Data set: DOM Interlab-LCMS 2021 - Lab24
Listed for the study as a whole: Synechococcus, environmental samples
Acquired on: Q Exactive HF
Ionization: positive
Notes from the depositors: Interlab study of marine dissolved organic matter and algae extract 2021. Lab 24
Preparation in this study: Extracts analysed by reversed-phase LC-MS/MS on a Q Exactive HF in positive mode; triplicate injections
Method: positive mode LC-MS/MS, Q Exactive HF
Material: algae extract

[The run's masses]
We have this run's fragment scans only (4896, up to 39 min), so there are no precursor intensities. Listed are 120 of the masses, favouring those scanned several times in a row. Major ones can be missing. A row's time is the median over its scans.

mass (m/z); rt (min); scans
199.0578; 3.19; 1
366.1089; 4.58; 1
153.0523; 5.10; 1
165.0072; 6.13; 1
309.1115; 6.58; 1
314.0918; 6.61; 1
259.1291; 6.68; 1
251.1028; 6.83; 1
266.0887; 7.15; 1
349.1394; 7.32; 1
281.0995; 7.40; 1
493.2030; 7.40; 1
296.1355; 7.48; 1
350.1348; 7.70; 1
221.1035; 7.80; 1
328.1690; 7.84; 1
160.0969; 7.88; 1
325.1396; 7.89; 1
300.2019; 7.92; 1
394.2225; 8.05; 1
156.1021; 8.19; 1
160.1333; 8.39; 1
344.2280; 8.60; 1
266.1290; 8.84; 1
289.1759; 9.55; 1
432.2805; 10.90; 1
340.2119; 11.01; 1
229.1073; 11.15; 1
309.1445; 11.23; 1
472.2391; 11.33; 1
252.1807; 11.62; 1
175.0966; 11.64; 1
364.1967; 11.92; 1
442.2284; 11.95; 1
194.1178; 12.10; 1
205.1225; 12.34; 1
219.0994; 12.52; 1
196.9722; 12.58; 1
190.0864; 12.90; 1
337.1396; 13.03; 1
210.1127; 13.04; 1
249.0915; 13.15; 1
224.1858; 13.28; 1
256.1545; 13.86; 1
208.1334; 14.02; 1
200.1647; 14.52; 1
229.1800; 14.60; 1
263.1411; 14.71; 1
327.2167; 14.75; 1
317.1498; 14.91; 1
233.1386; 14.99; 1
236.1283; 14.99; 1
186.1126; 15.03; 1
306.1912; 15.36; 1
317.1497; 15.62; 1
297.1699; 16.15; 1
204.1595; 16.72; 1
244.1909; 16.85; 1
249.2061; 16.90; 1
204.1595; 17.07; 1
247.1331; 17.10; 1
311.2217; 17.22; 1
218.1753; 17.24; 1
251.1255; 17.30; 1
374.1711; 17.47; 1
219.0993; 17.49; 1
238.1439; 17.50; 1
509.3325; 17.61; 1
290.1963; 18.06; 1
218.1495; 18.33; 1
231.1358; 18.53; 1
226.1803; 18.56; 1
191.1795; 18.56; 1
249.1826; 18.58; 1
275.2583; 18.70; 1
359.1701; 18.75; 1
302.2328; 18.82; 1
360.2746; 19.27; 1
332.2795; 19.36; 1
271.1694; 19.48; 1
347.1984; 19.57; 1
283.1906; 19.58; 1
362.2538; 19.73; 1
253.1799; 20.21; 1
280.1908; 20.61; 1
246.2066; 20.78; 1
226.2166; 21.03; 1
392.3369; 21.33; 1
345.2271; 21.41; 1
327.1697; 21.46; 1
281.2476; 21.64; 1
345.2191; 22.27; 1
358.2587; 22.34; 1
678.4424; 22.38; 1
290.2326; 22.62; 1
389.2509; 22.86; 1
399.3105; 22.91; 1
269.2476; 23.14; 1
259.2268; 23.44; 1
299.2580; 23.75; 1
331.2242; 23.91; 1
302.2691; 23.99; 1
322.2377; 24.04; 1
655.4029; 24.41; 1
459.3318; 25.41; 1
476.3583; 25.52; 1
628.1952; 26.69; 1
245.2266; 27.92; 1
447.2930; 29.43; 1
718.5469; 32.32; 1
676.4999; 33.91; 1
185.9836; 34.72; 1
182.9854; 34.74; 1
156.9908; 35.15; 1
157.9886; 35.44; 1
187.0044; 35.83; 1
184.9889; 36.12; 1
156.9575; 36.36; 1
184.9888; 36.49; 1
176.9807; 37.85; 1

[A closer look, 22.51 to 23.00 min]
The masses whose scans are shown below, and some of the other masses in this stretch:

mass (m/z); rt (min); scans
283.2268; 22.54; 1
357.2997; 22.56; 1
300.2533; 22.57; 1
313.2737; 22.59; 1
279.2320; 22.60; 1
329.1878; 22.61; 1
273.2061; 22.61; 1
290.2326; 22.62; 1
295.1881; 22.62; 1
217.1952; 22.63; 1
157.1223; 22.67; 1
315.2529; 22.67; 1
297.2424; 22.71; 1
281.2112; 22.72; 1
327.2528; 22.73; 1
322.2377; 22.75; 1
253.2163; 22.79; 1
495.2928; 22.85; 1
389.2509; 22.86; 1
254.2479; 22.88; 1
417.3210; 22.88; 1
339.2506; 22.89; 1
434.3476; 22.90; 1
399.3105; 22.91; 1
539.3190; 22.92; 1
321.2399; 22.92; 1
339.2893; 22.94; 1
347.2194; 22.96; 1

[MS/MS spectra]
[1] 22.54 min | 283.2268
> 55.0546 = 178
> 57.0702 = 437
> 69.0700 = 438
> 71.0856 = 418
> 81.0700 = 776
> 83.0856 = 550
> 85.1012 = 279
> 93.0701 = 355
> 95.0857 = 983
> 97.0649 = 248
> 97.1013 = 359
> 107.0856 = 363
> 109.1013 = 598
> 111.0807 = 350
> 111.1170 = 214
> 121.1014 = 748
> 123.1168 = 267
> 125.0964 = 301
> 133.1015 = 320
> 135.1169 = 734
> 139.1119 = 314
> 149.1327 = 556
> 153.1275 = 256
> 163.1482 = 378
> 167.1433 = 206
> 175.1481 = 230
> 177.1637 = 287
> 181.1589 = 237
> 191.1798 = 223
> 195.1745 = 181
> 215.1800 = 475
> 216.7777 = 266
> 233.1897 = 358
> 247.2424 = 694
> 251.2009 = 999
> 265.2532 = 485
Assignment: Level 3: related to FA 16:1 methyl ester, with +O -H2 (+13.9793 Da). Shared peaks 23, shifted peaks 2. Ion C17H31O3+, neutral C17H30O3. The link is tentative.
Fragment ions:
81.0700: C6H9+
83.0856: C6H11+
85.1012: C6H13+
93.0701: C7H9+
95.0857: C7H11+
97.0649: C6H9O+
97.1013: C7H13+
107.0856: C8H11+
109.1013: C8H13+
111.0807: C7H11O+
111.1170: C8H15+
123.1168: C9H15+
125.0964: C8H13O+
135.1169: C10H15+
139.1119: C9H15O+
149.1327: C11H17+
153.1275: C10H17O+
163.1482: C12H19+
167.1433: C11H19O+
177.1637: C13H21+
181.1589: C12H21O+
233.1897: C16H25O+
251.2009: C16H27O2+

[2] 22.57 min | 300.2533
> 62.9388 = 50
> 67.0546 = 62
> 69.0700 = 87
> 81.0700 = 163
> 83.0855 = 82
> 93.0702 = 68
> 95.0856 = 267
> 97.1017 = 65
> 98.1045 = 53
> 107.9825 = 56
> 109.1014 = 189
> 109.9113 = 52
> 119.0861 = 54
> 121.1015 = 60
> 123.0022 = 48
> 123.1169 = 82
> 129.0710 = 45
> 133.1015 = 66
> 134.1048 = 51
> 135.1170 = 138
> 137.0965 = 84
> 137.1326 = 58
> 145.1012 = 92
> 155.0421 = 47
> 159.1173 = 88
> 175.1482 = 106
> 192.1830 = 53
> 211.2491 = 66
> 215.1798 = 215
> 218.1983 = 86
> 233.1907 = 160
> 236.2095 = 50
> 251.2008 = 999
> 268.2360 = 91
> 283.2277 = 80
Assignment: Composition C17H34NO3+; not identified further.
Fragment ions:
67.0546: C5H7+
69.0700: C5H9+
81.0700: C6H9+
83.0855: C6H11+
93.0702: C7H9+
95.0856: C7H11+
97.1017: C7H13+
109.1014: C8H13+
119.0861: C9H11+
123.1169: C9H15+
129.0710: C10H9+
133.1015: C10H13+
135.1170: C10H15+
137.0965: C9H13O+
137.1326: C10H17+
145.1012: C11H13+
159.1173: C12H15+
215.1798: C16H23+
233.1907: C16H25O+
251.2008: C16H27O2+
283.2277: C17H31O3+

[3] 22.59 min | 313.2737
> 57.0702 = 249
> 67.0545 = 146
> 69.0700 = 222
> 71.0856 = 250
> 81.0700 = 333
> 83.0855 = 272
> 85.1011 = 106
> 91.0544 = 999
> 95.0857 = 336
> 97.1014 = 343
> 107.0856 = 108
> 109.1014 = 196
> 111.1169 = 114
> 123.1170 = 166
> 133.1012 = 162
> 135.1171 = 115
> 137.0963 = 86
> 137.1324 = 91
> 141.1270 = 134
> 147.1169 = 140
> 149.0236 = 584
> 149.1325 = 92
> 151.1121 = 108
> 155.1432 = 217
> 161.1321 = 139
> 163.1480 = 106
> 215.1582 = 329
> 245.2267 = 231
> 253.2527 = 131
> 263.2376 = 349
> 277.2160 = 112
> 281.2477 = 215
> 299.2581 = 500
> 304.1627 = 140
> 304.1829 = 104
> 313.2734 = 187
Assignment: Likely formula C19H36O3 ([M+H]+, ion C19H37O3+).
Fragment ions:
57.0702: C4H9+
67.0545: C5H7+
69.0700: C5H9+
71.0856: C5H11+
81.0700: C6H9+
83.0855: C6H11+
85.1011: C6H13+
91.0544: C7H7+
95.0857: C7H11+
97.1014: C7H13+
107.0856: C8H11+
109.1014: C8H13+
111.1169: C8H15+
123.1170: C9H15+
133.1012: C10H13+
135.1171: C10H15+
137.0963: C9H13O+
137.1324: C10H17+
141.1270: C9H17O+
147.1169: C11H15+
149.1325: C11H17+
151.1121: C10H15O+
155.1432: C10H19O+
161.1321: C12H17+
163.1480: C12H19+
245.2267: C18H29+
253.2527: C17H33O+
263.2376: C18H31O+
281.2477: C18H33O2+
299.2581: C18H35O3+
313.2734: C19H37O3+ precursor

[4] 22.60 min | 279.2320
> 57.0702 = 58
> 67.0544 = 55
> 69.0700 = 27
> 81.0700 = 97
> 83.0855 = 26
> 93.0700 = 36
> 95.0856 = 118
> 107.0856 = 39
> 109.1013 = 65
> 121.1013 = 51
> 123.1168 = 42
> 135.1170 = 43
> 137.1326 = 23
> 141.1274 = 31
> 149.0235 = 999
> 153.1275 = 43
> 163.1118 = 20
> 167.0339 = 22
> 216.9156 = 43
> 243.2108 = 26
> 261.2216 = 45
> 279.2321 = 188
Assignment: Composition C18H31O2+; not identified further. Some main peaks are unassigned, so the spectrum may be mixed.

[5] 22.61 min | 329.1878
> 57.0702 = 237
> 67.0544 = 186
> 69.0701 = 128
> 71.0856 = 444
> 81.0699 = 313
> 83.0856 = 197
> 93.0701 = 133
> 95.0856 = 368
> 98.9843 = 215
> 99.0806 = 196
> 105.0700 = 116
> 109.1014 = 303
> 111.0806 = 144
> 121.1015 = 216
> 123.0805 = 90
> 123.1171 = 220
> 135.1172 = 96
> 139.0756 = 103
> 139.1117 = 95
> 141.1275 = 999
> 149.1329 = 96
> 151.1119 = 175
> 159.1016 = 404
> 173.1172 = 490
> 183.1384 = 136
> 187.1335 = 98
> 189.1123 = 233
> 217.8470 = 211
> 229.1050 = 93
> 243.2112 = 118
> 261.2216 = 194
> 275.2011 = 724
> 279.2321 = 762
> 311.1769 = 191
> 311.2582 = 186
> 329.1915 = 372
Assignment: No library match. No formula scored well. Neutral losses: H2O to 311.1769. By mass alone: 173.1172 C9H17O3+, 159.1016 C8H15O3+, 151.1119 C10H15O+, 149.1329 C11H17+, 141.1275 C9H17O+, 139.1117 C9H15O+, 139.0756 C8H11O2+, 135.1172 C10H15+, 123.1171 C9H15+, 123.0805 C8H11O+, 111.0806 C7H11O+, 109.1014 C8H13+, 105.0700 C8H9+, 99.0806 C6H11O+, 95.0856 C7H11+, 93.0701 C7H9+, 83.0856 C6H11+, 81.0699 C6H9+, 71.0856 C5H11+, 69.0701 C5H9+, 67.0544 C5H7+, 57.0702 C4H9+.

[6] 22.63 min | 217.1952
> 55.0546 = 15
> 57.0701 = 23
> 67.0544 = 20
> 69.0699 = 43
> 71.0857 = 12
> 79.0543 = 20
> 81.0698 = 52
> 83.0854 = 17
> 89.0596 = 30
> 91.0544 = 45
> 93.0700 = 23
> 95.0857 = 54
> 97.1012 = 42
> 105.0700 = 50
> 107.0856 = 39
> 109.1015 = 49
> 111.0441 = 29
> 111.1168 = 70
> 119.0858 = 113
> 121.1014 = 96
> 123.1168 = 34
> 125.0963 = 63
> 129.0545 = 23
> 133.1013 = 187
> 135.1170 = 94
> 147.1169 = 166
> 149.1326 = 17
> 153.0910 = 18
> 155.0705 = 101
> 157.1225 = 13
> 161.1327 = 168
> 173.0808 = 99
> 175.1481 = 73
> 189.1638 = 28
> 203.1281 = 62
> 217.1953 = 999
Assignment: Composition C16H25+; not identified further.
Fragment ions:
55.0546: C4H7+
57.0701: C4H9+
67.0544: C5H7+
69.0699: C5H9+
71.0857: C5H11+
79.0543: C6H7+
81.0698: C6H9+
83.0854: C6H11+
91.0544: C7H7+
93.0700: C7H9+
95.0857: C7H11+
97.1012: C7H13+
105.0700: C8H9+
107.0856: C8H11+
109.1015: C8H13+
111.1168: C8H15+
119.0858: C9H11+
123.1168: C9H15+
133.1013: C10H13+
135.1170: C10H15+
147.1169: C11H15+
149.1326: C11H17+
161.1327: C12H17+
175.1481: C13H19+
189.1638: C14H21+
217.1953: C16H25+ precursor

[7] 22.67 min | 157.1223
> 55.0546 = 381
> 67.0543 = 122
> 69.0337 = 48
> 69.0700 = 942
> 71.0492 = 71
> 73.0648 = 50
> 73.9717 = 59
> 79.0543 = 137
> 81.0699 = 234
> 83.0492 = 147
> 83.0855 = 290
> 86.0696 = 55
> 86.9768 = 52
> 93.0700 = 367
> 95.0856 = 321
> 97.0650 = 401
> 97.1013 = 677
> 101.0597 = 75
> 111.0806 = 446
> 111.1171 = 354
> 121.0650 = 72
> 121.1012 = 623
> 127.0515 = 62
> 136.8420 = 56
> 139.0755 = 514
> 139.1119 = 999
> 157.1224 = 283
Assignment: Likely formula C9H16O2 ([M+H]+, ion C9H17O2+).
Structure candidates for C9H16O2 [M+H]+, most likely first:
Hept-trans-2-en-1-yl acetate, CCCCC=CCOC(C)=O (0.03)
hex-2-en-1-yl propanoate, CCCC=CCOC(=O)CC (0.03)
Delta-nonalactone, CCCCC1CCCC(=O)O1 (0.03)
Allyl hexanoate, C=CCOC(=O)CCCCC (0.03)
none of these (0.88)
Fragment ions:
55.0546: C4H7+
67.0543: C5H7+
69.0337: C4H5O+
69.0700: C5H9+
71.0492: C4H7O+
73.0648: C4H9O+
79.0543: C6H7+
81.0699: C6H9+
83.0492: C5H7O+
83.0855: C6H11+
93.0700: C7H9+
95.0856: C7H11+
97.0650: C6H9O+
97.1013: C7H13+
101.0597: C5H9O2+
111.0806: C7H11O+
111.1171: C8H15+
139.1119: C9H15O+
157.1224: C9H17O2+ precursor

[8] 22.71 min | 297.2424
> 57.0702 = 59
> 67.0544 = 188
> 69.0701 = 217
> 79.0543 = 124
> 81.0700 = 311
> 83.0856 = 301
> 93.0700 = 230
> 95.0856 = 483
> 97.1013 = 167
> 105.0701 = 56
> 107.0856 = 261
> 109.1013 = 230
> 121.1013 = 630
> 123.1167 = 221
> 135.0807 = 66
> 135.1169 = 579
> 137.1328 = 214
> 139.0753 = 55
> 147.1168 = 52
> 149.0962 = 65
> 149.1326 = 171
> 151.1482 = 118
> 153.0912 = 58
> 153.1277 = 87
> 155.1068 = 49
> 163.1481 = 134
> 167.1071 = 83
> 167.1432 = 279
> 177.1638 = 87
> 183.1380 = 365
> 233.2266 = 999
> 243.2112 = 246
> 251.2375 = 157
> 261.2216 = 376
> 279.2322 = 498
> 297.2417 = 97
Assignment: Composition C18H33O3+; not identified further.
Fragment ions:
57.0702: C4H9+
67.0544: C5H7+
69.0701: C5H9+
79.0543: C6H7+
81.0700: C6H9+
83.0856: C6H11+
93.0700: C7H9+
95.0856: C7H11+
97.1013: C7H13+
105.0701: C8H9+
107.0856: C8H11+
109.1013: C8H13+
123.1167: C9H15+
135.0807: C9H11O+
135.1169: C10H15+
137.1328: C10H17+
139.0753: C8H11O2+
147.1168: C11H15+
149.0962: C10H13O+
149.1326: C11H17+
151.1482: C11H19+
153.0912: C9H13O2+
153.1277: C10H17O+
155.1068: C9H15O2+
163.1481: C12H19+
167.1071: C10H15O2+
167.1432: C11H19O+
177.1638: C13H21+
183.1380: C11H19O2+
233.2266: C17H29+
243.2112: C18H27+
251.2375: C17H31O+
261.2216: C18H29O+
279.2322: C18H31O2+
297.2417: C18H33O3+ precursor

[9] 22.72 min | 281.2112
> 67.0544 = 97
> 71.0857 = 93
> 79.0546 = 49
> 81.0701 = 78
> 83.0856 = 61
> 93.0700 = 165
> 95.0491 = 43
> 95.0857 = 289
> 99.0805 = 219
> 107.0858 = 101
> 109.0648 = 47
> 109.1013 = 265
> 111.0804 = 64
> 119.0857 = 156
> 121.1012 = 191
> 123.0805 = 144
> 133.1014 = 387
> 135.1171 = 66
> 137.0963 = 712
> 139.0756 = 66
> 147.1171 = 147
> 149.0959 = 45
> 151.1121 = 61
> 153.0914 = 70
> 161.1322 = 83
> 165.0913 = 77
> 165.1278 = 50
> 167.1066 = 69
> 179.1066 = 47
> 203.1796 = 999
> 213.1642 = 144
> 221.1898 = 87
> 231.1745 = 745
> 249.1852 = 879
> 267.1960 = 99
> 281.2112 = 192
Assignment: Composition C17H29O3+; not identified further.
Fragment ions:
67.0544: C5H7+
71.0857: C5H11+
79.0546: C6H7+
81.0701: C6H9+
83.0856: C6H11+
93.0700: C7H9+
95.0491: C6H7O+
95.0857: C7H11+
99.0805: C6H11O+
107.0858: C8H11+
109.0648: C7H9O+
109.1013: C8H13+
111.0804: C7H11O+
119.0857: C9H11+
123.0805: C8H11O+
133.1014: C10H13+
135.1171: C10H15+
137.0963: C9H13O+
139.0756: C8H11O2+
147.1171: C11H15+
149.0959: C10H13O+
151.1121: C10H15O+
153.0914: C9H13O2+
161.1322: C12H17+
165.0913: C10H13O2+
165.1278: C11H17O+
167.1066: C10H15O2+
179.1066: C11H15O2+
203.1796: C15H23+
213.1642: C16H21+
221.1898: C15H25O+
231.1745: C16H23O+
249.1852: C16H25O2+
267.1960: C16H27O3+
281.2112: C17H29O3+ precursor

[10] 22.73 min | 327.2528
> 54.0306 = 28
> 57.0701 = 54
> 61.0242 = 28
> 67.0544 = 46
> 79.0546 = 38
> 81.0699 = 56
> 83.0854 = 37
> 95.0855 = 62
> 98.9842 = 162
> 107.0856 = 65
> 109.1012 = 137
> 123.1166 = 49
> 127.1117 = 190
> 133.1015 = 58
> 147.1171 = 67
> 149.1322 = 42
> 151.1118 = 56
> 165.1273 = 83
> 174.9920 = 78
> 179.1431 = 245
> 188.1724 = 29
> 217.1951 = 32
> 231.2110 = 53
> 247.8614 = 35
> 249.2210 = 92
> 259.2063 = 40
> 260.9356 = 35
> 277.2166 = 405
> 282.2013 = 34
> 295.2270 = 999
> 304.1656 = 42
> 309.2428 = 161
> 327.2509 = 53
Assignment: Composition C19H35O4+; not identified further. Another ion of the same compound would help confirm this.
Fragment ions:
57.0701: C4H9+
67.0544: C5H7+
81.0699: C6H9+
95.0855: C7H11+
107.0856: C8H11+
109.1012: C8H13+
123.1166: C9H15+
127.1117: C8H15O+
133.1015: C10H13+
147.1171: C11H15+
149.1322: C11H17+
151.1118: C10H15O+
165.1273: C11H17O+
179.1431: C12H19O+
231.2110: C17H27+
249.2210: C17H29O+
277.2166: C18H29O2+
295.2270: C18H31O3+
309.2428: C19H33O3+
327.2509: C19H35O4+ precursor

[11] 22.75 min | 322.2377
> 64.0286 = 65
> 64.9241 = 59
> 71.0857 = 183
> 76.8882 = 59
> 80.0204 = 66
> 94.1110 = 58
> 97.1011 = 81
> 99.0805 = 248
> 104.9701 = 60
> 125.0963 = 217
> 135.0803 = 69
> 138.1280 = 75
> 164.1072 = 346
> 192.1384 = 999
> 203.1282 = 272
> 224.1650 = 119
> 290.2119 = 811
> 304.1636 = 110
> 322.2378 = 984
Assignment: Likely formula C19H31NO3 ([M+H]+, ion C19H32NO3+). Likely class: Organooxygen compounds.
Fragment ions:
71.0857: C5H11+
97.1011: C7H13+
99.0805: C6H11O+
125.0963: C8H13O+
135.0803: C9H11O+
138.1280: C9H16N+
164.1072: C10H14NO+
192.1384: C12H18NO+
224.1650: C13H22NO2+
290.2119: C18H28NO2+
322.2378: C19H32NO3+ precursor

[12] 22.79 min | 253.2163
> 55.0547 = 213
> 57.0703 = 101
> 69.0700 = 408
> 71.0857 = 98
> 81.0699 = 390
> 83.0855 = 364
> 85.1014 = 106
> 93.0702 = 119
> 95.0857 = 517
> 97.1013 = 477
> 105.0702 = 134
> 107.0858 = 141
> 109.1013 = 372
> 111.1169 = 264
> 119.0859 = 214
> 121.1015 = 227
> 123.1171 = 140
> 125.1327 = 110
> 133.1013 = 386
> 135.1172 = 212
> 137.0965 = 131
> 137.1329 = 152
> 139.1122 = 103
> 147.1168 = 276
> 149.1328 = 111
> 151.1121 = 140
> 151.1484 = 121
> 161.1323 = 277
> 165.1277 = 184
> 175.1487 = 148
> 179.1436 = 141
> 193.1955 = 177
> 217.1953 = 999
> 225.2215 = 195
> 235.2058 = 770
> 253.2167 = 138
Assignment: Composition C16H29O2+; not identified further.
Fragment ions:
55.0547: C4H7+
57.0703: C4H9+
69.0700: C5H9+
71.0857: C5H11+
81.0699: C6H9+
83.0855: C6H11+
85.1014: C6H13+
93.0702: C7H9+
95.0857: C7H11+
97.1013: C7H13+
105.0702: C8H9+
107.0858: C8H11+
109.1013: C8H13+
111.1169: C8H15+
119.0859: C9H11+
123.1171: C9H15+
125.1327: C9H17+
133.1013: C10H13+
135.1172: C10H15+
137.0965: C9H13O+
137.1329: C10H17+
139.1122: C9H15O+
149.1328: C11H17+
151.1121: C10H15O+
151.1484: C11H19+
165.1277: C11H17O+
175.1487: C13H19+
179.1436: C12H19O+
193.1955: C14H25+
217.1953: C16H25+
225.2215: C15H29O+
235.2058: C16H27O+
253.2167: C16H29O2+ precursor

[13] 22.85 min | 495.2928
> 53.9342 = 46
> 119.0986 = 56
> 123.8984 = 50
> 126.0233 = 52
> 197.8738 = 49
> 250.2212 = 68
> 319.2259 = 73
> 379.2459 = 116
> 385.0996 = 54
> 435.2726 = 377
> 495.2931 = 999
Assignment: Ion formula probably C25H44NaO8+.
Fragment ions:
379.2459: C20H36NaO5+
435.2726: C23H40NaO6+
495.2931: C25H44NaO8+ precursor

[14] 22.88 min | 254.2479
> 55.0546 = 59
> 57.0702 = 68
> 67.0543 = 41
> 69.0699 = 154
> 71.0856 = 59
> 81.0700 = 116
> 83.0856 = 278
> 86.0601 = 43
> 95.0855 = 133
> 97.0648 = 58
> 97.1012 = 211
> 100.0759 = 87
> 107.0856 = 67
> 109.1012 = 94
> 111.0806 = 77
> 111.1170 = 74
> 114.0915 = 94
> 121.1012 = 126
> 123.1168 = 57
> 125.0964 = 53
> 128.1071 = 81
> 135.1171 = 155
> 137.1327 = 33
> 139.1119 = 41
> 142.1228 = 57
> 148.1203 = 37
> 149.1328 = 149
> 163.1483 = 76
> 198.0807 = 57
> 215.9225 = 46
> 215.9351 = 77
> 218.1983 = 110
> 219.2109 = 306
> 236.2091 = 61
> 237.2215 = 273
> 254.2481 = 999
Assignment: Likely formula C16H31NO ([M+H]+, ion C16H32NO+). Likely class: Fatty Acyls.
Fragment ions:
55.0546: C4H7+
57.0702: C4H9+
67.0543: C5H7+
69.0699: C5H9+
71.0856: C5H11+
81.0700: C6H9+
83.0856: C6H11+
86.0601: C4H8NO+
95.0855: C7H11+
97.0648: C6H9O+
97.1012: C7H13+
100.0759: C5H10NO+
107.0856: C8H11+
109.1012: C8H13+
111.0806: C7H11O+
111.1170: C8H15+
114.0915: C6H12NO+
123.1168: C9H15+
125.0964: C8H13O+
128.1071: C7H14NO+
135.1171: C10H15+
137.1327: C10H17+
139.1119: C9H15O+
142.1228: C8H16NO+
219.2109: C16H27+
237.2215: C16H29O+
254.2481: C16H32NO+ precursor

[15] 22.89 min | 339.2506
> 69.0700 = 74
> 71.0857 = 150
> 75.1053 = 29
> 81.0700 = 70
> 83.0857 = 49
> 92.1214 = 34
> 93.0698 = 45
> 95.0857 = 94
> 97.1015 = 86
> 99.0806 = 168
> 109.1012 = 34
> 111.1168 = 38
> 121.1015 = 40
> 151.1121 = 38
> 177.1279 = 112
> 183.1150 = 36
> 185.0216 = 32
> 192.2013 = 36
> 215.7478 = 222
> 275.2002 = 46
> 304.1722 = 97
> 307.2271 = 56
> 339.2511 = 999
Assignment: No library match. No formula scored well. By mass alone: 111.1168 C8H15+, 109.1012 C8H13+, 99.0806 C6H11O+, 97.1015 C7H13+, 95.0857 C7H11+, 93.0698 C7H9+, 83.0857 C6H11+, 81.0700 C6H9+, 71.0857 C5H11+, 69.0700 C5H9+.

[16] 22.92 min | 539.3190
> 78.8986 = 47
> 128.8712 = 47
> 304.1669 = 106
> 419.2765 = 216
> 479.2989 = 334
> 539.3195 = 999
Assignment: Ion formula probably C27H48NaO9+.
Fragment ions:
419.2765: C23H40NaO5+
479.2989: C25H44NaO7+
539.3195: C27H48NaO9+ precursor

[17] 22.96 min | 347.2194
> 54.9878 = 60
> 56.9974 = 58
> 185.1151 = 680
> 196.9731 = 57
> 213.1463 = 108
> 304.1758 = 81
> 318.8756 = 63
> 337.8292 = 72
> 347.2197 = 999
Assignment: Ion formula probably C19H32NaO4+.
Fragment ions:
56.9974: C2HO2+
185.1151: C8H18NaO3+
213.1463: C10H22NaO3+
347.2197: C19H32NaO4+ precursor

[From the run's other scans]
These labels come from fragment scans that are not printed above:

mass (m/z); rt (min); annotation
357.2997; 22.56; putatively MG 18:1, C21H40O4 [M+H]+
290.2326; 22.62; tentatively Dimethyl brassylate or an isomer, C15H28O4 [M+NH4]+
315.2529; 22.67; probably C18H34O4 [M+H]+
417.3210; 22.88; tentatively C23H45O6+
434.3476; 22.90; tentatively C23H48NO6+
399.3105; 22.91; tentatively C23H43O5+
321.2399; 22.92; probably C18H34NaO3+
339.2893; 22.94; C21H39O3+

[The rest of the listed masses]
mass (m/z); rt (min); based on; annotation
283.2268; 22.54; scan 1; C17H31O3+
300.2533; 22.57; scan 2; C17H34NO3+
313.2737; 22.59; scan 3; probably C19H36O3 [M+H]+
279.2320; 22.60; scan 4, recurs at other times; probably C18H31O2+ (the spectrum may be mixed) (perhaps background, or a peak's tail)
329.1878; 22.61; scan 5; unassigned
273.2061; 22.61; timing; probably [M+H]+ of the molecule that gives 290.2326 (tentatively Dimethyl brassylate or an isomer)
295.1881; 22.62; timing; probably [M+Na]+ of the molecule that gives 290.2326 (tentatively Dimethyl brassylate or an isomer)
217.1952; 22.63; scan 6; C16H25+
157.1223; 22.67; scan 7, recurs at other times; probably C9H16O2 [M+H]+ (perhaps background, or a peak's tail)
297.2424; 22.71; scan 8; C18H33O3+
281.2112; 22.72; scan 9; C17H29O3+
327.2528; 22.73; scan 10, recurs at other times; probably C19H35O4+ (perhaps background, or a peak's tail)
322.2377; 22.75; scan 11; probably C19H31NO3 [M+H]+
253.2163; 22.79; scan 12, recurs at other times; C16H29O2+ (perhaps background, or a peak's tail)
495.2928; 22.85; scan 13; tentatively C25H44NaO8+
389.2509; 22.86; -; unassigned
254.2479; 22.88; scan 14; probably C16H31NO [M+H]+
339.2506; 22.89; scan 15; unassigned
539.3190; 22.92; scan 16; tentatively C27H48NaO9+
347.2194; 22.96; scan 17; tentatively C19H32NaO4+

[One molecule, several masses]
- At 22.62 min, 3 masses probably come from one molecule, tentatively Dimethyl brassylate or an isomer (C15H28O4): 290.2326 [M+NH4]+, 273.2061 [M+H]+ and 295.1881 [M+Na]+.